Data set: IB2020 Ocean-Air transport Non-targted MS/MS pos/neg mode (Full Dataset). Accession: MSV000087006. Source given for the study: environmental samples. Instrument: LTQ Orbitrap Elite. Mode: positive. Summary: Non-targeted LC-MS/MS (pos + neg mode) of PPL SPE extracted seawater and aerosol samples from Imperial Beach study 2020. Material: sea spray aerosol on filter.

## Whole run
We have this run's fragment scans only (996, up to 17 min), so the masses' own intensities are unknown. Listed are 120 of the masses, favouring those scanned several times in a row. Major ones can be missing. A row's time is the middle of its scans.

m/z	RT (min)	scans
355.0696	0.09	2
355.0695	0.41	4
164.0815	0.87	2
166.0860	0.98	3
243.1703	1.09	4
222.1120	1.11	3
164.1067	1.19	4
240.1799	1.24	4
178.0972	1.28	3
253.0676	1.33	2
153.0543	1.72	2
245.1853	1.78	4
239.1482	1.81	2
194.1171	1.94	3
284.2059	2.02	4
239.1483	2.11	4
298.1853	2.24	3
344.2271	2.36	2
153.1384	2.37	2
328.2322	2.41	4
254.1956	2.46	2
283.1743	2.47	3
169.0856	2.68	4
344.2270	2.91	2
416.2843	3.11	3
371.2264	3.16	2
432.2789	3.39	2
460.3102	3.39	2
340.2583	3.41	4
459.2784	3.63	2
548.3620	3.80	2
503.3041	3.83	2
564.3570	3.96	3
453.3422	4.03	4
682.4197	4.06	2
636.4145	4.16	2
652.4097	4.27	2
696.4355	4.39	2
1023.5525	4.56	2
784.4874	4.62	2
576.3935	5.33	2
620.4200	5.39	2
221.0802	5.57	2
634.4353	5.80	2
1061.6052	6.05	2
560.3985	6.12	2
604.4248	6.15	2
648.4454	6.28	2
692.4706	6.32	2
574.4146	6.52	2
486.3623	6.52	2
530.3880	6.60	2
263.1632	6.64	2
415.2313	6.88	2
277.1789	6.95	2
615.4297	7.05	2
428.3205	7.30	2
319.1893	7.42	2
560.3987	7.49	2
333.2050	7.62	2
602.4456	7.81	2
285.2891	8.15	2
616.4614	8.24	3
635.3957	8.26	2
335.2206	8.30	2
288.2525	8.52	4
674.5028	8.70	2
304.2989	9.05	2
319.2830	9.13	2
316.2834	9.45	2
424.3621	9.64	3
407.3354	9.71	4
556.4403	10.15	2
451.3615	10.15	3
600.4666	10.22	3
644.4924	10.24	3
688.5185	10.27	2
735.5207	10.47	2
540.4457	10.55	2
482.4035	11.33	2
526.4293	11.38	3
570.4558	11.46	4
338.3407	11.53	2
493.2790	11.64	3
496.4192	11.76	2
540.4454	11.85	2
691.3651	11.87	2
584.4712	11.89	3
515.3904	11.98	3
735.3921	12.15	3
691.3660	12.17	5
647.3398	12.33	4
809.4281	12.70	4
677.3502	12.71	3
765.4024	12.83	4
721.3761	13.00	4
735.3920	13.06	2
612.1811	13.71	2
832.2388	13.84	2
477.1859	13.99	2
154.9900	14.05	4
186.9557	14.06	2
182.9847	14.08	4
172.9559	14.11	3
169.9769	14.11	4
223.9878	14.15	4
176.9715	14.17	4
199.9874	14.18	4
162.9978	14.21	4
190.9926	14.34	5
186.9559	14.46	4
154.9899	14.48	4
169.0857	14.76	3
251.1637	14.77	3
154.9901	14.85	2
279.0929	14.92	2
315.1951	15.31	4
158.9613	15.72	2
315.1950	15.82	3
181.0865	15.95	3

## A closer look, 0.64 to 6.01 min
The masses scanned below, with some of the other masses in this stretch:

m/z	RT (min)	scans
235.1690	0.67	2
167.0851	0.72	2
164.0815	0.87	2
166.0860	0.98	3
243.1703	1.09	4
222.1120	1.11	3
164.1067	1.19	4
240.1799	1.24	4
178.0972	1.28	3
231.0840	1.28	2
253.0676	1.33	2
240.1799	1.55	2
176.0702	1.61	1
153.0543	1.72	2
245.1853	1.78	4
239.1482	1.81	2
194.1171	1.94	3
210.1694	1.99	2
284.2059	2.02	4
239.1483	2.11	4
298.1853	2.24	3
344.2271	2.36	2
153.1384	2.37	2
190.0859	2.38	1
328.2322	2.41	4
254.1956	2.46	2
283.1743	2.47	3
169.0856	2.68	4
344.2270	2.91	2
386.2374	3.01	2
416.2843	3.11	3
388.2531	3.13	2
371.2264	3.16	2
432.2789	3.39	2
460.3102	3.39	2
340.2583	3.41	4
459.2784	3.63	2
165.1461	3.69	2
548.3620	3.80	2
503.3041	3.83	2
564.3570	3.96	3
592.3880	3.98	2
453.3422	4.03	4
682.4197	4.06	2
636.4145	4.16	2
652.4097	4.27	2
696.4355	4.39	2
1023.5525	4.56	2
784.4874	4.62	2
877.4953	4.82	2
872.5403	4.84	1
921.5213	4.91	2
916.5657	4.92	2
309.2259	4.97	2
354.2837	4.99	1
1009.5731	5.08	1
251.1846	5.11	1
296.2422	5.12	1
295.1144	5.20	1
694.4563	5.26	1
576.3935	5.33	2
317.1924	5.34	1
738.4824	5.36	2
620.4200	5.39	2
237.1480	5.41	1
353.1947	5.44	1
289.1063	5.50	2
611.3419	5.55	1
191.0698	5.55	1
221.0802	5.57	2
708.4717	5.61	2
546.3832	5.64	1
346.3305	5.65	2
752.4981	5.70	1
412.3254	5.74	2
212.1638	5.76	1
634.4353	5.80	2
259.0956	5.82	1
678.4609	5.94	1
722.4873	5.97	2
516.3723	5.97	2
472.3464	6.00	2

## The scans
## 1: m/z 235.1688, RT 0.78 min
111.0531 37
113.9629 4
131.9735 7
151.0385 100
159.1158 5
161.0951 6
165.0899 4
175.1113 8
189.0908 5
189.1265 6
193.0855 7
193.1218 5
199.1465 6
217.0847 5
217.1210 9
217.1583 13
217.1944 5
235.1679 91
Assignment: Best ion formula, uncertain: C15H23O2+. May be an in-source fragment.

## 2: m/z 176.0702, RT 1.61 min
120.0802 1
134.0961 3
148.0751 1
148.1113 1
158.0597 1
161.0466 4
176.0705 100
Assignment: Composition C10H10NO2+; not identified further.
Peak formulas, by exact mass:
  120.0802 C8H10N+ (C2O2 lost)
  148.0751 C9H10NO+ (CO lost)
  158.0597 C10H8NO+ (H2O lost)
  161.0466 C9H7NO2+•
  176.0705 C10H10NO2+ precursor

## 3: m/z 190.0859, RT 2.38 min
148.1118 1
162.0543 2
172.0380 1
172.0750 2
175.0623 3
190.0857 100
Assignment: Likely formula C11H11NO2 ([M+H]+, ion C11H12NO2+).
Peak formulas, by exact mass:
  162.0543 C9H8NO2+ (C2H4 lost)
  172.0750 C11H10NO+ (H2O lost)
  175.0623 C10H9NO2+•
  190.0857 C11H12NO2+ precursor

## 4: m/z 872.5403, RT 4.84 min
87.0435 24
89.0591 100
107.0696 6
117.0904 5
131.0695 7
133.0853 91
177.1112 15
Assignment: [M+NH4]+ of C38H78O20, probably OCCOCCOCCOCCOCCOCCOCCOCCOCCOCCOCCOCCOCCOCCOCCOCCOCCOCCOCCO.
Chance of each structure for C38H78O20 [M+NH4]+:
  OCCOCCOCCOCCOCCOCCOCCOCCOCCOCCOCCOCCOCCOCCOCCOCCOCCOCCOCCO, p=0.73
  none of these, p=0.27
Peak formulas, by exact mass:
  87.0435 C4H7O2+
  89.0591 C4H9O2+ from *CCOCCO
  107.0696 C4H11O3+ from *OCCOCCO
  117.0904 C6H13O2+
  131.0695 C6H11O3+
  133.0853 C6H13O3+ from *CCOCCOCCO
  177.1112 C8H17O4+ from *CCOCCOCCOCCO

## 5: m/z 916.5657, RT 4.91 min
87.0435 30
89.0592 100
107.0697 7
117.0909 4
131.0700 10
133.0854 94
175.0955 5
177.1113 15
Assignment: [M+NH4]+ of C40H82O21, probably OCCOCCOCCOCCOCCOCCOCCOCCOCCOCCOCCOCCOCCOCCOCCOCCOCCOCCOCCOCCO.
Chance of each structure for C40H82O21 [M+NH4]+:
  OCCOCCOCCOCCOCCOCCOCCOCCOCCOCCOCCOCCOCCOCCOCCOCCOCCOCCOCCOCCO, p=0.76
  none of these, p=0.24
Peak formulas, by exact mass:
  87.0435 C4H7O2+
  89.0592 C4H9O2+ from *CCOCCO
  107.0697 C4H11O3+ from *OCCOCCO
  117.0909 C6H13O2+
  131.0700 C6H11O3+
  133.0854 C6H13O3+ from *CCOCCOCCO
  175.0955 C8H15O4+
  177.1113 C8H17O4+ from *CCOCCOCCOCCO

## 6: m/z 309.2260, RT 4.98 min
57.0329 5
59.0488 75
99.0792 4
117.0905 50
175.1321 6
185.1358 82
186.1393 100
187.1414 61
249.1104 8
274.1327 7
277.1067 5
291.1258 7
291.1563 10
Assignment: Composition C15H33O6+; not identified further. This scan alone may not settle the call.

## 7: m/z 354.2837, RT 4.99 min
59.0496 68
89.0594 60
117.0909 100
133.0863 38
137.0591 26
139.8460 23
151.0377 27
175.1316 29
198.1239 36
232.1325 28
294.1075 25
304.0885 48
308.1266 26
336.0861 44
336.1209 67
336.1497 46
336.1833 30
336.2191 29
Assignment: Composition C17H40NO6+; not identified further. This scan alone may not settle the call.

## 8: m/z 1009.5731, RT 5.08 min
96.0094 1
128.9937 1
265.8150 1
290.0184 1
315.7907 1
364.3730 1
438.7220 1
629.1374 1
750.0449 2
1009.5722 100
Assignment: Best ion formula, uncertain: C44H90NaO23+. This ion alone may not settle the call.

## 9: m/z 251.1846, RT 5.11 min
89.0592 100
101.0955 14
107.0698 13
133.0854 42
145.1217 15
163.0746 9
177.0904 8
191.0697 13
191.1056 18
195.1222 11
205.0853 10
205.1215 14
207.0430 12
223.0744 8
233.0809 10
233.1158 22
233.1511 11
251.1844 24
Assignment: [M+H]+ of C12H26O5; a weak lead is Tetraethyleneglycol monobutyl ether, CCCCOCCOCCOCCOCCO or something close to it. Class: Organooxygen compounds.
Chance of each structure for C12H26O5 [M+H]+:
  Tetraethyleneglycol monobutyl ether, CCCCOCCOCCOCCOCCO, p=0.35
  none of these, p=0.65
Peak formulas, by exact mass:
  89.0592 C4H9O2+ (C8H18O3 lost)
  101.0955 C6H13O+ (C6H14O4 lost)
  107.0698 C4H11O3+ (C8H16O2 lost)
  133.0854 C6H13O3+ (C6H14O2 lost)
  145.1217 C8H17O2+ (C4H10O3 lost)
  195.1222 C8H19O5+ (C4H8 lost)
  251.1844 C12H27O5+ precursor

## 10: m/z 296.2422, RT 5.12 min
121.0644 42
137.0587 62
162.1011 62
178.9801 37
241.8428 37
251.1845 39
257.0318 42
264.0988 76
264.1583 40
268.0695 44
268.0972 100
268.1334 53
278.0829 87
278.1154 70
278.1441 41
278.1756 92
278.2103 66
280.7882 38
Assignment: Composition C14H34NO5+; not identified further. This scan alone may not settle the call.

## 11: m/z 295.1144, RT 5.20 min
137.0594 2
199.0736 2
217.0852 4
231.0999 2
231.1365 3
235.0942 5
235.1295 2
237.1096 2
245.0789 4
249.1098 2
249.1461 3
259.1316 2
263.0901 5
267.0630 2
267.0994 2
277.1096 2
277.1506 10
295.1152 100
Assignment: Best ion formula, uncertain: C13H20NaO6+.

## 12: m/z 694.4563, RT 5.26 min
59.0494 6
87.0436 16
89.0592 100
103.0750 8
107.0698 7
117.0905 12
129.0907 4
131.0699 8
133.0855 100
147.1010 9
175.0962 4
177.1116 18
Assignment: Likely formula C31H64O15 ([M+NH4]+, ion C31H68NO15+). Class: Organooxygen compounds.
Peak formulas, by exact mass:
  59.0494 C3H7O+
  87.0436 C4H7O2+
  89.0592 C4H9O2+
  103.0750 C5H11O2+
  107.0698 C4H11O3+
  117.0905 C6H13O2+
  129.0907 C7H13O2+
  131.0699 C6H11O3+
  133.0855 C6H13O3+
  147.1010 C7H15O3+
  175.0962 C8H15O4+
  177.1116 C8H17O4+

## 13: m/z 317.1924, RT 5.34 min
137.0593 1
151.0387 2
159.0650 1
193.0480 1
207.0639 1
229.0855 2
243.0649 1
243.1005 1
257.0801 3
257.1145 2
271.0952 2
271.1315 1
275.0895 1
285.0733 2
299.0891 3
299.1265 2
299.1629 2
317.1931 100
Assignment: Best ion formula, uncertain: C14H30NaO6+. This ion alone may not settle the call.

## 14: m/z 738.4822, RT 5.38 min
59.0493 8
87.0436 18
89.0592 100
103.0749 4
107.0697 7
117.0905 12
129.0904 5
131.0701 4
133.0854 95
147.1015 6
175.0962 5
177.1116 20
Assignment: Likely formula C33H68O16 ([M+NH4]+, ion C33H72NO16+).
Chance of each structure for C33H68O16 [M+NH4]+:
  CCCOCCOCCOCCOCCOCCOCCOCCOCCOCCOCCOCCOCCOCCOCCOCCO, p=0.20
  none of these, p=0.80
Peak formulas, by exact mass:
  59.0493 C3H7O+
  87.0436 C4H7O2+
  89.0592 C4H9O2+
  103.0749 C5H11O2+
  107.0697 C4H11O3+
  117.0905 C6H13O2+
  129.0904 C7H13O2+
  131.0701 C6H11O3+
  133.0854 C6H13O3+
  147.1015 C7H15O3+
  175.0962 C8H15O4+
  177.1116 C8H17O4+

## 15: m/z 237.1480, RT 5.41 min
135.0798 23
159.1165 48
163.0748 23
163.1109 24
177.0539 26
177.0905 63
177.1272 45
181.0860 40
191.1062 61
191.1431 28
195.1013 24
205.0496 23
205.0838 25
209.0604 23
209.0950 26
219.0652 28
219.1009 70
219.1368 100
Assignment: Likely formula C14H20O3 ([M+H]+, ion C14H21O3+).
Peak formulas, by exact mass:
  135.0798 C9H11O+ (C5H10O2 lost)
  159.1165 C12H15+ (C2H6O3 lost)
  163.0748 C10H11O2+ (C4H10O lost)
  163.1109 C11H15O+ (C3H6O2 lost)
  177.0905 C11H13O2+ (C3H8O lost)
  177.1272 C12H17O+ (C2H4O2 lost)
  181.0860 C10H13O3+ (C4H8 lost)
  191.1062 C12H15O2+ (C2H6O lost)
  191.1431 C13H19O+ (CH2O2 lost)
  195.1013 C11H15O3+ (C3H6 lost)
  219.1368 C14H19O2+ (H2O lost)

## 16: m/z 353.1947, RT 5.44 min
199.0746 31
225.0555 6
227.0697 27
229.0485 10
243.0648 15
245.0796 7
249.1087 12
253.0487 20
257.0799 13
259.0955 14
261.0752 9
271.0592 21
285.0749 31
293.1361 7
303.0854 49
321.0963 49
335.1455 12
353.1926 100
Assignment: Unknown.

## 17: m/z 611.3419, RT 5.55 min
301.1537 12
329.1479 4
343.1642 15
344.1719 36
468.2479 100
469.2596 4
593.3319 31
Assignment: Likely formula C33H46N4O7 ([M+H]+, ion C33H47N4O7+).
Chance of each structure for C33H46N4O7 [M+H]+:
  CCC1C(C=C2NC(Cc3[nH]c(CC4NC(=O)C(C(C)O)=C4C)c(C)c3CCC(=O)O)=C(CCC(=O)O)C2C)NC(=O)C1C, p=0.05
  CC=C1C(O)NC(Cc2[nH]c(C=c3[nH]c(=C(O)C4NC(=O)C(C)C4CC)c(C)c3CCC(=O)O)c(CCC(=O)O)c2C)C1C, p=0.05
  none of these, p=0.90
Peak formulas, by exact mass:
  301.1537 C17H21N2O3+
  329.1479 C18H21N2O4+
  343.1642 C19H23N2O4+
  344.1719 C19H24N2O4+•
  468.2479 C26H34N3O5+ (C7H13NO2 lost)
  593.3319 C33H45N4O6+ (H2O lost)

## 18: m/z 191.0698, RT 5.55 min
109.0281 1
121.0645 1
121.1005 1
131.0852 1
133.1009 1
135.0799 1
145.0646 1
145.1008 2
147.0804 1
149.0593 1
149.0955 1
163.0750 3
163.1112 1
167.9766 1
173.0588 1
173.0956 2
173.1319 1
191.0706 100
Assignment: Best ion formula, uncertain: C11H11O3+.
Peak formulas, by exact mass:
  109.0281 C6H5O2+ (C5H6O lost)
  121.0645 C8H9O+ (C3H2O2 lost)
  135.0799 C9H11O+ (C2O2 lost)
  145.0646 C10H9O+ (CH2O2 lost)
  147.0804 C10H11O+ (CO2 lost)
  149.0593 C9H9O2+ (C2H2O lost)
  163.0750 C10H11O2+ (CO lost)
  173.0588 C11H9O2+ (H2O lost)
  191.0706 C11H11O3+ precursor

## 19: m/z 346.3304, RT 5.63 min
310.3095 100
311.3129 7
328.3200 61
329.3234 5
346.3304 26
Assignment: Likely formula C20H43NO3 ([M+H]+, ion C20H44NO3+).
Peak formulas, by exact mass:
  310.3095 C20H40NO+ (2 H2O lost)
  328.3200 C20H42NO2+ (H2O lost)
  346.3304 C20H44NO3+ precursor

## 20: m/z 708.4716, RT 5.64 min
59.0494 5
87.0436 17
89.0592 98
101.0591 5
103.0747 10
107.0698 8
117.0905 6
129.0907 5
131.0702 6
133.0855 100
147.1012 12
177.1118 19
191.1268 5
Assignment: Likely formula C32H66O15 ([M+NH4]+, ion C32H70NO15+). Class: Organooxygen compounds.
Peak formulas, by exact mass:
  59.0494 C3H7O+
  87.0436 C4H7O2+
  89.0592 C4H9O2+
  101.0591 C5H9O2+
  103.0747 C5H11O2+
  107.0698 C4H11O3+
  117.0905 C6H13O2+
  129.0907 C7H13O2+
  131.0702 C6H11O3+
  133.0855 C6H13O3+
  147.1012 C7H15O3+
  177.1118 C8H17O4+
  191.1268 C9H19O4+

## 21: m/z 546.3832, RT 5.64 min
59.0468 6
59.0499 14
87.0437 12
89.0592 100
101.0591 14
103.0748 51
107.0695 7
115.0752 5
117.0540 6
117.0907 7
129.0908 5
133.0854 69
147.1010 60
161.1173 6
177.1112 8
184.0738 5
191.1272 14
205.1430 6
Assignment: Best ion formula, uncertain: C25H56NO11+.
Chance of each structure for C25H52O11 [M+NH4]+:
  CCCCOCCOCCOCCOCCOCCOCCOCCOCCOCCOCCOC, p=0.24
  none of these, p=0.76
Peak formulas, by exact mass:
  59.0499 C3H7O+
  87.0437 C4H7O2+
  89.0592 C4H9O2+
  101.0591 C5H9O2+
  103.0748 C5H11O2+
  107.0695 C4H11O3+
  115.0752 C6H11O2+
  117.0540 C5H9O3+
  117.0907 C6H13O2+
  129.0908 C7H13O2+
  133.0854 C6H13O3+
  147.1010 C7H15O3+
  161.1173 C8H17O3+
  177.1112 C8H17O4+
  191.1272 C9H19O4+
  205.1430 C10H21O4+

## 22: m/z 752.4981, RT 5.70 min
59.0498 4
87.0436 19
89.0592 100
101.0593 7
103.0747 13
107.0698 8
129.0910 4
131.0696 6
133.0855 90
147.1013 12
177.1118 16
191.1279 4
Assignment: Likely formula C34H70O16 ([M+NH4]+, ion C34H74NO16+). Class: Organooxygen compounds.
Peak formulas, by exact mass:
  59.0498 C3H7O+
  87.0436 C4H7O2+
  89.0592 C4H9O2+
  101.0593 C5H9O2+
  103.0747 C5H11O2+
  107.0698 C4H11O3+
  129.0910 C7H13O2+
  131.0696 C6H11O3+
  133.0855 C6H13O3+
  147.1013 C7H15O3+
  177.1118 C8H17O4+
  191.1279 C9H19O4+

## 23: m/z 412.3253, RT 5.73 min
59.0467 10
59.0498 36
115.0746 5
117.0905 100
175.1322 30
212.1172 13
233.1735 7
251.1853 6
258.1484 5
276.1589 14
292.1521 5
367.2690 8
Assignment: Likely formula C20H42O7 ([M+NH4]+, ion C20H46NO7+). Class: Organooxygen compounds.
Chance of each structure for C20H42O7 [M+NH4]+:
  CCOC(C)COC(C)COC(C)COC(C)COC(C)COC(C)CO, p=0.34
  CCOCC(C)OCC(C)OCC(C)OCC(C)OCC(C)OCC(C)O, p=0.25
  none of these, p=0.41
Peak formulas, by exact mass:
  59.0498 C3H7O+
  115.0746 C6H11O2+
  117.0905 C6H13O2+
  175.1322 C9H19O3+
  251.1853 C12H27O5+ (C8H19NO2 lost)

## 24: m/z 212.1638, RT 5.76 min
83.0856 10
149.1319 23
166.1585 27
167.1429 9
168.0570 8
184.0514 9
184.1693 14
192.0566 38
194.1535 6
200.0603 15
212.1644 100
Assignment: Best ion formula, uncertain: C12H22NO2+.
Peak formulas, by exact mass:
  83.0856 C6H11+ (C6H11NO2 lost)
  149.1319 C11H17+ (CH5NO2 lost)
  166.1585 C11H20N+ (CH2O2 lost)
  167.1429 C11H19O+ (CH3NO lost)
  184.1693 C11H22NO+ (CO lost)
  194.1535 C12H20NO+ (H2O lost)
  212.1644 C12H22NO2+ precursor

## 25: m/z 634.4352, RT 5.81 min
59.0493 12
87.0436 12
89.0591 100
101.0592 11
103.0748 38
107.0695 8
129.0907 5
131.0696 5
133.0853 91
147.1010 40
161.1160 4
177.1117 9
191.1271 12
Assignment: Likely formula C29H60O13 ([M+NH4]+, ion C29H64NO13+). Class: Organooxygen compounds.
Peak formulas, by exact mass:
  59.0493 C3H7O+
  87.0436 C4H7O2+
  89.0591 C4H9O2+
  101.0592 C5H9O2+
  103.0748 C5H11O2+
  107.0695 C4H11O3+
  129.0907 C7H13O2+
  131.0696 C6H11O3+
  133.0853 C6H13O3+
  147.1010 C7H15O3+
  161.1160 C8H17O3+
  177.1117 C8H17O4+
  191.1271 C9H19O4+

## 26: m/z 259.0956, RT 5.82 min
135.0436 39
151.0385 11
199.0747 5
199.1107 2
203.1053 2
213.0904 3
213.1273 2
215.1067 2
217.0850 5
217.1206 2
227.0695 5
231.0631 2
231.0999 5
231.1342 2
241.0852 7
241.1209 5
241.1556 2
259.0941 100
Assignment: Composition C15H15O4+; not identified further.
Peak formulas, by exact mass:
  135.0436 C8H7O2+ (C7H8O2 lost)
  151.0385 C8H7O3+ (C7H8O lost)
  199.0747 C13H11O2+ (C2H4O2 lost)
  203.1053 C13H15O2+ (C2O2 lost)
  213.0904 C14H13O2+ (CH2O2 lost)
  215.1067 C14H15O2+ (CO2 lost)
  217.0850 C13H13O3+ (C2H2O lost)
  227.0695 C14H11O3+ (CH4O lost)
  231.0999 C14H15O3+ (CO lost)
  241.0852 C15H13O3+ (H2O lost)
  259.0941 C15H15O4+ precursor

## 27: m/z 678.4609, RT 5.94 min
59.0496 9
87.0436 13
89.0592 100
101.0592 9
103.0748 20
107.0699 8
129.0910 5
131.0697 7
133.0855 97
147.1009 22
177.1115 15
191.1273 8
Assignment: Likely formula C31H64O14 ([M+NH4]+, ion C31H68NO14+). Class: Organooxygen compounds.
Peak formulas, by exact mass:
  59.0496 C3H7O+
  87.0436 C4H7O2+
  89.0592 C4H9O2+
  101.0592 C5H9O2+
  103.0748 C5H11O2+
  107.0699 C4H11O3+
  129.0910 C7H13O2+
  131.0697 C6H11O3+
  133.0855 C6H13O3+
  147.1009 C7H15O3+
  177.1115 C8H17O4+
  191.1273 C9H19O4+

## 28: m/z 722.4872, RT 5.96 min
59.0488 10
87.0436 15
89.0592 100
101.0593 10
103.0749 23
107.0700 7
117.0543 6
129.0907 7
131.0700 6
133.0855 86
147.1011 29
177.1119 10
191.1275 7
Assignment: Fragments with one fitting formula: 147.1011 C7H15O3+, 133.0855 C6H13O3+, 131.0700 C6H11O3+, 129.0907 C7H13O2+, 117.0543 C5H9O3+, 107.0700 C4H11O3+, 103.0749 C5H11O2+, 101.0593 C5H9O2+, 89.0592 C4H9O2+, 87.0436 C4H7O2+, 59.0488 C3H7O+.

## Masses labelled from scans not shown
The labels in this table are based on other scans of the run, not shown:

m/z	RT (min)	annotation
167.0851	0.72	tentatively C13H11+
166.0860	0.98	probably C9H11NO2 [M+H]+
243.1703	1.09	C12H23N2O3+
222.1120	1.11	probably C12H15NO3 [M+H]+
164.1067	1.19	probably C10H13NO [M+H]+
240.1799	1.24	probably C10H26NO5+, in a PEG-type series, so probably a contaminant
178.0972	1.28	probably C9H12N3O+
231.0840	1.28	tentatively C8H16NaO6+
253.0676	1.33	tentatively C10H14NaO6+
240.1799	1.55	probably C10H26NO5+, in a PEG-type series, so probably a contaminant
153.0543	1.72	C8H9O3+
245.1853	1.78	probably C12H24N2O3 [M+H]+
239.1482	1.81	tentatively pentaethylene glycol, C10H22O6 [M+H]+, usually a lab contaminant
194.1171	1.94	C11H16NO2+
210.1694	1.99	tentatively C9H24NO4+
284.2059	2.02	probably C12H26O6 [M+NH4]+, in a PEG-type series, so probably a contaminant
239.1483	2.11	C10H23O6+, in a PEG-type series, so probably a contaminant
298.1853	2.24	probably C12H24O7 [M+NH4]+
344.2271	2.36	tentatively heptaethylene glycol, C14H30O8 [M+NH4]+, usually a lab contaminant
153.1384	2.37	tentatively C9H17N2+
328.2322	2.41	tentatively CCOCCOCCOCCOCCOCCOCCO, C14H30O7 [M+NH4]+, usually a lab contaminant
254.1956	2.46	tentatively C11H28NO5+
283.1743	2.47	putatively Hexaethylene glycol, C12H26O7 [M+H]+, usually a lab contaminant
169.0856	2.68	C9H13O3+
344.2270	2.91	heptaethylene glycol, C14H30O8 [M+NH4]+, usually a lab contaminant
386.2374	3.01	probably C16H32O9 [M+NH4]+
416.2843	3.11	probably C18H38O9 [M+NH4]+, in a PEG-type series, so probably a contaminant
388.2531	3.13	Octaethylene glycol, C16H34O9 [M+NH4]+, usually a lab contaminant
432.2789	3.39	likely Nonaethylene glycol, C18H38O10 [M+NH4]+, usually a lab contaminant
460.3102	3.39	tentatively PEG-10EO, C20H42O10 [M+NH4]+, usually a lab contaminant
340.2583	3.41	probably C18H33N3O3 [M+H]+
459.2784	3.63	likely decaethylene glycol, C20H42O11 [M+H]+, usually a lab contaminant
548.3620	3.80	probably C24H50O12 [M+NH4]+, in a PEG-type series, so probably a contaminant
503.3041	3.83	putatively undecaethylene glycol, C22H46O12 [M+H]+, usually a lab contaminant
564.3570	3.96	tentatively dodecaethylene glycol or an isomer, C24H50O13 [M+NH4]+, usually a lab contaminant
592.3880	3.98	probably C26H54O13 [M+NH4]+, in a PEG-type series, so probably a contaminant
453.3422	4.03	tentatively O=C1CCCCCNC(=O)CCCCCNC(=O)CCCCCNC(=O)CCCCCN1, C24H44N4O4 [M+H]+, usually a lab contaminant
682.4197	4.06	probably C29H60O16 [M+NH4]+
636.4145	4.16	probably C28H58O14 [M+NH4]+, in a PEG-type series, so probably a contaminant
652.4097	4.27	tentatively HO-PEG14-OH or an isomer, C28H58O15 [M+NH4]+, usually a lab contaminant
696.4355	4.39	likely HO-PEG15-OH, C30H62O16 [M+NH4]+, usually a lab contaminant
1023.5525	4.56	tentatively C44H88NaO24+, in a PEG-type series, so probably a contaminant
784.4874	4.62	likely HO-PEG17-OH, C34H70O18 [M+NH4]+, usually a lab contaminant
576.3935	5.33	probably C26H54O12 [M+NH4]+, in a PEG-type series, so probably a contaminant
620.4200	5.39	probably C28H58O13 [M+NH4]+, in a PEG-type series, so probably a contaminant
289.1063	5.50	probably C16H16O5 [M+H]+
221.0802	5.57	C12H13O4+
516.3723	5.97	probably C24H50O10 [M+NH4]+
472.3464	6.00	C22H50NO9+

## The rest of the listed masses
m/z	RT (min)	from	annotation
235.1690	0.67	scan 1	tentatively C15H23O2+
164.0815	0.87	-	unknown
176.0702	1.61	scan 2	C10H10NO2+
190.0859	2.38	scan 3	probably C11H11NO2 [M+H]+
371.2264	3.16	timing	probably [M+H]+ of the molecule that gives 388.2531 (Octaethylene glycol), usually a lab contaminant
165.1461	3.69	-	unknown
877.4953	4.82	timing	probably [M+Na]+ of the molecule that gives 872.5403 (C38H78O20), usually a lab contaminant
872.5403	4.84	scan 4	likely OCCOCCOCCOCCOCCOCCOCCOCCOCCOCCOCCOCCOCCOCCOCCOCCOCCOCCOCCO, C38H78O20 [M+NH4]+, usually a lab contaminant
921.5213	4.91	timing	probably [M+Na]+ of the molecule that gives 916.5657 (C40H82O21), usually a lab contaminant
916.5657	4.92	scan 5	likely OCCOCCOCCOCCOCCOCCOCCOCCOCCOCCOCCOCCOCCOCCOCCOCCOCCOCCOCCOCCO, C40H82O21 [M+NH4]+, usually a lab contaminant
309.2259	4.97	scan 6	probably C15H33O6+
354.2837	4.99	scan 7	probably C17H40NO6+
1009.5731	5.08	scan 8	tentatively C44H90NaO23+
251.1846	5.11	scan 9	tentatively Tetraethyleneglycol monobutyl ether or an isomer, C12H26O5 [M+H]+, usually a lab contaminant
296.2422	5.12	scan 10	probably C14H34NO5+
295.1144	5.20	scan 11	tentatively C13H20NaO6+
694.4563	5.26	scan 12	probably C31H64O15 [M+NH4]+
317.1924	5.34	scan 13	tentatively C14H30NaO6+
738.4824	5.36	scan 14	probably C33H68O16 [M+NH4]+
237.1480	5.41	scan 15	probably C14H20O3 [M+H]+
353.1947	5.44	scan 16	unknown
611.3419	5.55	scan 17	probably C33H46N4O7 [M+H]+
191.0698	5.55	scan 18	tentatively C11H11O3+
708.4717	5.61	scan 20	probably C32H66O15 [M+NH4]+, in a PEG-type series, so probably a contaminant
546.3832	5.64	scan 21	tentatively C25H56NO11+
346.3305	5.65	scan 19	probably C20H43NO3 [M+H]+
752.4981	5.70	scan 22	probably C34H70O16 [M+NH4]+, in a PEG-type series, so probably a contaminant
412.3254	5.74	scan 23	probably C20H42O7 [M+NH4]+
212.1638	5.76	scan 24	tentatively C12H22NO2+
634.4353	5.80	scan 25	probably C29H60O13 [M+NH4]+
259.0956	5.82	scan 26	C15H15O4+
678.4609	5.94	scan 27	probably C31H64O14 [M+NH4]+
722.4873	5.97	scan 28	unknown

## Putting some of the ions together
- At 3.13 min, 2 masses probably come from one molecule, Octaethylene glycol (C16H34O9), usually a lab contaminant: 388.2531 [M+NH4]+ and 371.2264 [M+H]+.
- At 4.84 min, 2 masses probably come from one molecule, likely OCCOCCOCCOCCOCCOCCOCCOCCOCCOCCOCCOCCOCCOCCOCCOCCOCCOCCOCCO (C38H78O20), usually a lab contaminant: 872.5403 [M+NH4]+ and 877.4953 [M+Na]+.
- At 4.92 min, 2 masses probably come from one molecule, likely OCCOCCOCCOCCOCCOCCOCCOCCOCCOCCOCCOCCOCCOCCOCCOCCOCCOCCOCCOCCO (C40H82O21), usually a lab contaminant: 916.5657 [M+NH4]+ and 921.5213 [M+Na]+.